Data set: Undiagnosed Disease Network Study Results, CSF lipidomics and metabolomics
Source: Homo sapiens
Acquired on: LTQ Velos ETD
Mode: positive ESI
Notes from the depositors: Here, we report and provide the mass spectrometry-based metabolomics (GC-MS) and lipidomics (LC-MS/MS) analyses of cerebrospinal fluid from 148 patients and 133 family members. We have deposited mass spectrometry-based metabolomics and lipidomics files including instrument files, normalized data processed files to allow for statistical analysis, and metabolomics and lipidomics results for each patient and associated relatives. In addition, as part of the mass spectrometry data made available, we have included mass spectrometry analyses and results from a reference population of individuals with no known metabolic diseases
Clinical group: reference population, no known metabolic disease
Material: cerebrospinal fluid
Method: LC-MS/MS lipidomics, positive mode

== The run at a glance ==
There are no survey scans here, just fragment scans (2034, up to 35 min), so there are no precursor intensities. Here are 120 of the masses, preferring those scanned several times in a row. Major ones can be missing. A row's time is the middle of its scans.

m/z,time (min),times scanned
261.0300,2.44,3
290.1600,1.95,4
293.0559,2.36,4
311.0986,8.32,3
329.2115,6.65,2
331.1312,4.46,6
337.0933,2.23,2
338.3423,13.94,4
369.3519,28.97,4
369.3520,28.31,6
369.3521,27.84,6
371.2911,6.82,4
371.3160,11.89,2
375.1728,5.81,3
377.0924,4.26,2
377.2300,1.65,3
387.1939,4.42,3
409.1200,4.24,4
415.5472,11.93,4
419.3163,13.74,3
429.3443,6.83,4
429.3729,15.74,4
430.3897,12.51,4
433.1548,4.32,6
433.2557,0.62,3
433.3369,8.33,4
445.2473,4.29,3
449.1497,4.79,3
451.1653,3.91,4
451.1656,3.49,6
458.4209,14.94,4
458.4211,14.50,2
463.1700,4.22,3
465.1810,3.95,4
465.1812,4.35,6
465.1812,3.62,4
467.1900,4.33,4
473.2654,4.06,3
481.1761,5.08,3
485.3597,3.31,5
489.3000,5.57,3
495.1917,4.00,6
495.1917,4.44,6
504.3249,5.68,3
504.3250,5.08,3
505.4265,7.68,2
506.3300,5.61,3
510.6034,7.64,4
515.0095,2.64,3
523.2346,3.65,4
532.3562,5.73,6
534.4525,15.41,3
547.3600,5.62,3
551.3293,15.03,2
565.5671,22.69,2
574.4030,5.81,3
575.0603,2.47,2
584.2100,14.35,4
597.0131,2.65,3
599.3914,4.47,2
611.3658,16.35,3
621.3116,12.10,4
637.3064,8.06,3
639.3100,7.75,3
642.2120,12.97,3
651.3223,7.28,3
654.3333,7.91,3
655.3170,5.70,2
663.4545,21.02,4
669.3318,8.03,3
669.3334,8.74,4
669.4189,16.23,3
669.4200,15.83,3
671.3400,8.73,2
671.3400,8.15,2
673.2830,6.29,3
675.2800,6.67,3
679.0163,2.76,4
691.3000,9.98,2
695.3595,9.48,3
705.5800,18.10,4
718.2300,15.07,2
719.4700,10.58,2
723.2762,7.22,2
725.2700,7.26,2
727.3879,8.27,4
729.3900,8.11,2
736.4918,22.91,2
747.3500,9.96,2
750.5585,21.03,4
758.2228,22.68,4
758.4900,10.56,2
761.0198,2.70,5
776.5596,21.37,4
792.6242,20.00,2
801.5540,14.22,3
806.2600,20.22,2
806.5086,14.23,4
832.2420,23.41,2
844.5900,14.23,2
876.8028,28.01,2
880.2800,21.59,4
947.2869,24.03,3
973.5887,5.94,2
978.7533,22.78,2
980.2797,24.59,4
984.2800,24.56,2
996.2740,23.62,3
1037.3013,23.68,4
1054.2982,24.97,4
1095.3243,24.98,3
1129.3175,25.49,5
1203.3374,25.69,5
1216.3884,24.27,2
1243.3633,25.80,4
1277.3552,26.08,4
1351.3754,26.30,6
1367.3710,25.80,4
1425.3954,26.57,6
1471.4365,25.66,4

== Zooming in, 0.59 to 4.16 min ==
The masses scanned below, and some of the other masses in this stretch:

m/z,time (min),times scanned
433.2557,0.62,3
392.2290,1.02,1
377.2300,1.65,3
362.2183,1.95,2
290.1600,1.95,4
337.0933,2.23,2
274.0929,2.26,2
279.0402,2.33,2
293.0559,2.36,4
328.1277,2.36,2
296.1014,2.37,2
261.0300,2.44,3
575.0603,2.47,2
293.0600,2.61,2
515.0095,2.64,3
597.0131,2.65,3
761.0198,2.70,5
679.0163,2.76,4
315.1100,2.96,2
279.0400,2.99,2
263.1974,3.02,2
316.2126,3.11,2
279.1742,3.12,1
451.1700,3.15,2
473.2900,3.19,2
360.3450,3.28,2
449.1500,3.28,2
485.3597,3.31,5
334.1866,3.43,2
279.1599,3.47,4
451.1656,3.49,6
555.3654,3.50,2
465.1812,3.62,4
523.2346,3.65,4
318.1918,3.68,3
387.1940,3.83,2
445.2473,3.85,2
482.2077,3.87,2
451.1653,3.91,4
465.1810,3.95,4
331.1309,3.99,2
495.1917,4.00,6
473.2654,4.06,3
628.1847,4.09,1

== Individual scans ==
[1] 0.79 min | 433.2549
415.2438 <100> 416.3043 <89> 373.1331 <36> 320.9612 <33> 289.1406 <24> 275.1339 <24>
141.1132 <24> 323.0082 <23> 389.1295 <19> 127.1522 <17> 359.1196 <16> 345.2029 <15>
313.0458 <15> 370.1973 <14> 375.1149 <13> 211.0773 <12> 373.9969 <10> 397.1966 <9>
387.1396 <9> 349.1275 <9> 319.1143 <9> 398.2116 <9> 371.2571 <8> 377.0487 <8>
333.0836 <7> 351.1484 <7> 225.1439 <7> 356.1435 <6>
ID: Precursor loses H2O to 415.2438. Fragments with one fitting formula: 141.1132 C6H13N4+.

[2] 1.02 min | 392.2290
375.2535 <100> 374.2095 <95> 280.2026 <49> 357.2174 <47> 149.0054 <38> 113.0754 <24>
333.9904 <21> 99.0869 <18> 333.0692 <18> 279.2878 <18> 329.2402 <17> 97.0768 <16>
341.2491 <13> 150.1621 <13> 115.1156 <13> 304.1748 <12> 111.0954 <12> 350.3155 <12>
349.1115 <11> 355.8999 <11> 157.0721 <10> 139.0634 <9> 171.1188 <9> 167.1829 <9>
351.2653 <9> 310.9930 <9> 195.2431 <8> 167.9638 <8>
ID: Fragments with one fitting formula: 97.0768 C5H9N2+.

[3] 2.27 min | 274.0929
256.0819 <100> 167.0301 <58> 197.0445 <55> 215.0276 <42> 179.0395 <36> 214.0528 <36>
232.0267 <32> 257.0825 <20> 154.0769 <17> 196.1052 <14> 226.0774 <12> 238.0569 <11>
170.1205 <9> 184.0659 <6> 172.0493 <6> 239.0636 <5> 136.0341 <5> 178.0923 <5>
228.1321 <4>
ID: Composition C11H16NO7+; not identified further. This scan alone may not settle the call. Much of the strong signal is not assigned to this ion.

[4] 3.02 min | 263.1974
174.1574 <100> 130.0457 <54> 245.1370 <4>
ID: Composition C12H27N2O4+; not identified further. This scan alone may not settle the call.

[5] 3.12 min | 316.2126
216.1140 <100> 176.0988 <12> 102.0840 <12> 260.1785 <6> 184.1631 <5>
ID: Composition C16H30NO5+; not identified further. This scan alone may not settle the call.

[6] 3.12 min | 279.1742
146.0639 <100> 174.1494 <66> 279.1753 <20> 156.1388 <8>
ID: Tentative formulas, best first: C12H27N2O3S+ 0.84. The first would be C12H26N2O3S as [M+H]+. If C12H27N2O3S+: peaks explained: 174.1494 C9H20NO2+, 156.1388 C9H18NO+, 146.0639 C6H12NOS+.

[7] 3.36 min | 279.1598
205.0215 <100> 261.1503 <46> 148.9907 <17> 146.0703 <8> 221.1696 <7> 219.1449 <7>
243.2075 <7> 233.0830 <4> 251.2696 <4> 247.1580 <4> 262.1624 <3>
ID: Ion formula probably C16H23O4+. Much of the strong signal is not assigned to this ion.

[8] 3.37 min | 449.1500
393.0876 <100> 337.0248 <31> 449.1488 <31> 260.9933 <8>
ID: Precursor loses C4H8 to 393.0876. Tentative formulas, best first: C19H31O8P2+ 0.29; C24H27NaO5P+ 0.09.

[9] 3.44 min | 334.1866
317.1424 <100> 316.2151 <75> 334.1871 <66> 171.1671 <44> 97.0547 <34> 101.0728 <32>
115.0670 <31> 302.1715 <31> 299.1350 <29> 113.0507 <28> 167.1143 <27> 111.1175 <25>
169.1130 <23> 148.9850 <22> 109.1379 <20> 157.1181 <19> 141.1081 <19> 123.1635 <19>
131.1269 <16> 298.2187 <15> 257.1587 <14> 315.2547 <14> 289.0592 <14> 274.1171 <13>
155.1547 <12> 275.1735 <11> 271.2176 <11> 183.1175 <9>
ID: Composition C15H28NO7+; not identified further. This scan alone may not settle the call. Much of the strong signal is not assigned to this ion.

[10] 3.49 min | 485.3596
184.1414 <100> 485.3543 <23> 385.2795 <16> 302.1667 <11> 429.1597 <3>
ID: Ion formula probably C26H49N2O6+. This scan alone may not settle the call. Much of the strong signal is not assigned to this ion.

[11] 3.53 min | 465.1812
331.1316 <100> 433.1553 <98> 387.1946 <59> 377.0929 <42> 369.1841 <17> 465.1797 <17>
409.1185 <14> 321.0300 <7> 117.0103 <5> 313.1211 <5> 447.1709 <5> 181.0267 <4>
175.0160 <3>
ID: Precursor loses CH4O to 433.1553, C4H8 to 409.1185. Tentative formulas, best first: C20H35O8P2+ 0.60. The first would be C20H34O8P2 as [M+H]+. If C20H35O8P2+: fragment formulas: 447.1709 C20H33O7P2+, 433.1553 C19H31O7P2+, 409.1185 C16H27O8P2+, 377.0929 C15H23O7P2+, 369.1841 C19H30O5P+, 321.0300 C11H15O7P2+, 313.1211 C15H22O5P+, 181.0267 C5H10O5P+.

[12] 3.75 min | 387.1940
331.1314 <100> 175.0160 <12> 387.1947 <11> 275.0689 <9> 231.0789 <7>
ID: Precursor loses C4H8 to 331.1314. Tentative formulas, best first: C19H32O6P+ 0.50. If C19H32O6P+: fragment formulas: 331.1314 C15H24O6P+, 275.0689 C11H16O6P+, 231.0789 C10H16O4P+, 175.0160 C6H8O4P+.

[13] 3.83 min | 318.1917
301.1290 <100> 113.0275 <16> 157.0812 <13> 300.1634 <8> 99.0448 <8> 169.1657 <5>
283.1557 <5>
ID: Composition C15H28NO6+; not identified further. This scan alone may not settle the call. Much of the strong signal is not assigned to this ion.

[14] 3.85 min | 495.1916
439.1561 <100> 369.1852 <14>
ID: Tentative formulas, best first: C22H31N4O7S+ 0.12.

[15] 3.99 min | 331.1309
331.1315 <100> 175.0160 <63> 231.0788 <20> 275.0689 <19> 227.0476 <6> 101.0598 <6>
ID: Ion formula probably C15H24O6P+. Confidence 0.50.
Assigned peaks: 101.0598 C5H9O2+; 175.0160 C6H8O4P+; 227.0476 C10H12O4P+; 231.0788 C10H16O4P+; 275.0689 C11H16O6P+ (C4H8 lost); 331.1315 C15H24O6P+ precursor
Structure candidates for C15H23O6P [M+H]+, most likely first: CCCCOP(=O)(OCC1(CO)COC1)Oc1ccccc1 (in silico) (0.15); none of these (0.85)

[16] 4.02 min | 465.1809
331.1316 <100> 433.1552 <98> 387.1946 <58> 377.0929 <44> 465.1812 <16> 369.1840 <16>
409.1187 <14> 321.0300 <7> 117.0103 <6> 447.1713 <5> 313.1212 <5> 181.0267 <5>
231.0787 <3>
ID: Precursor loses CH4O to 433.1552, C4H8 to 409.1187. Tentative formulas, best first: C20H35O8P2+ 0.66. The first would be C20H34O8P2 as [M+H]+. If C20H35O8P2+: assigned product ions: 447.1713 C20H33O7P2+, 433.1552 C19H31O7P2+, 409.1187 C16H27O8P2+, 377.0929 C15H23O7P2+, 369.1840 C19H30O5P+, 321.0300 C11H15O7P2+, 313.1212 C15H22O5P+, 181.0267 C5H10O5P+.

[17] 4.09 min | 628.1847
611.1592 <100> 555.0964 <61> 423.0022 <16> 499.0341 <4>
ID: Precursor loses NH3 to 611.1592. Tentative formulas, best first: C22H34N3O18+ 0.48; C25H35NNaO16+ 0.33; C20H39NO19P+ 0.12.

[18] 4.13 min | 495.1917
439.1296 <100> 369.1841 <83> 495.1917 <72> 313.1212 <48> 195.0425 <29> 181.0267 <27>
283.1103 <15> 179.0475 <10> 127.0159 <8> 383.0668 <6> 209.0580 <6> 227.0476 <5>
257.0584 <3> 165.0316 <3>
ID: Precursor loses C4H8 to 439.1296. Tentative formulas, best first: C21H37O9P2+ 0.82. The first would be C21H36O9P2 as [M+H]+. If C21H37O9P2+: assigned product ions: 439.1296 C17H29O9P2+, 383.0668 C13H21O9P2+, 369.1841 C19H30O5P+, 313.1212 C15H22O5P+, 283.1103 C14H20O4P+, 227.0476 C10H12O4P+, 209.0580 C7H14O5P+, 195.0425 C6H12O5P+, 181.0267 C5H10O5P+, 179.0475 C6H12O4P+, 127.0159 C2H8O4P+.

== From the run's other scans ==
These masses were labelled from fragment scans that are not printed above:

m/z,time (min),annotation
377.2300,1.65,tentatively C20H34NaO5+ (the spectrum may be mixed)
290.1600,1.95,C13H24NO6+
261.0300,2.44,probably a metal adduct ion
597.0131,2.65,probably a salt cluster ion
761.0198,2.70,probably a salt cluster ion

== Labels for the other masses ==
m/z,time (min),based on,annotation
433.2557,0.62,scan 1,unknown
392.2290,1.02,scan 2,unknown
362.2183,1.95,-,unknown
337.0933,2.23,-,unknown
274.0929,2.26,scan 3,probably C11H16NO7+ (the spectrum may be mixed)
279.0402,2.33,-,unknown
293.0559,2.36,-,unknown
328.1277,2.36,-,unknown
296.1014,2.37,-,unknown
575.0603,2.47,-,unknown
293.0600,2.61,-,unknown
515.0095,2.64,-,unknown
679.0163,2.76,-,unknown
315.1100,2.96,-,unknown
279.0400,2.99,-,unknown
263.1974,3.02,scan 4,probably C12H27N2O4+
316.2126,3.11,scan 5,probably C16H30NO5+
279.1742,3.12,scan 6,unknown
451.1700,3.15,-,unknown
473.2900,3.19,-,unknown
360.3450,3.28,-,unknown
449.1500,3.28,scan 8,unknown
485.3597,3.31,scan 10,tentatively C26H49N2O6+ (the spectrum may be mixed)
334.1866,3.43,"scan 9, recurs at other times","probably C15H28NO7+ (the spectrum may be mixed) (perhaps background, or a peak's tail)"
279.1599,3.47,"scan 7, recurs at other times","tentatively C16H23O4+ (the spectrum may be mixed) (perhaps background, or a peak's tail)"
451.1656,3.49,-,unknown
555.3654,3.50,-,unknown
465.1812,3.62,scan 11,unknown
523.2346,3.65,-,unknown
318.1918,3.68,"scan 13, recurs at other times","probably C15H28NO6+ (the spectrum may be mixed) (perhaps background, or a peak's tail)"
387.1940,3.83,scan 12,unknown
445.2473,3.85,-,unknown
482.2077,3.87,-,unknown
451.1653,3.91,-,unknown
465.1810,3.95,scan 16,unknown
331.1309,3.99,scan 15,tentatively C15H24O6P+
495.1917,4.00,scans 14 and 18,unknown
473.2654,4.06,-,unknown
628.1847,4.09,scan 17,unknown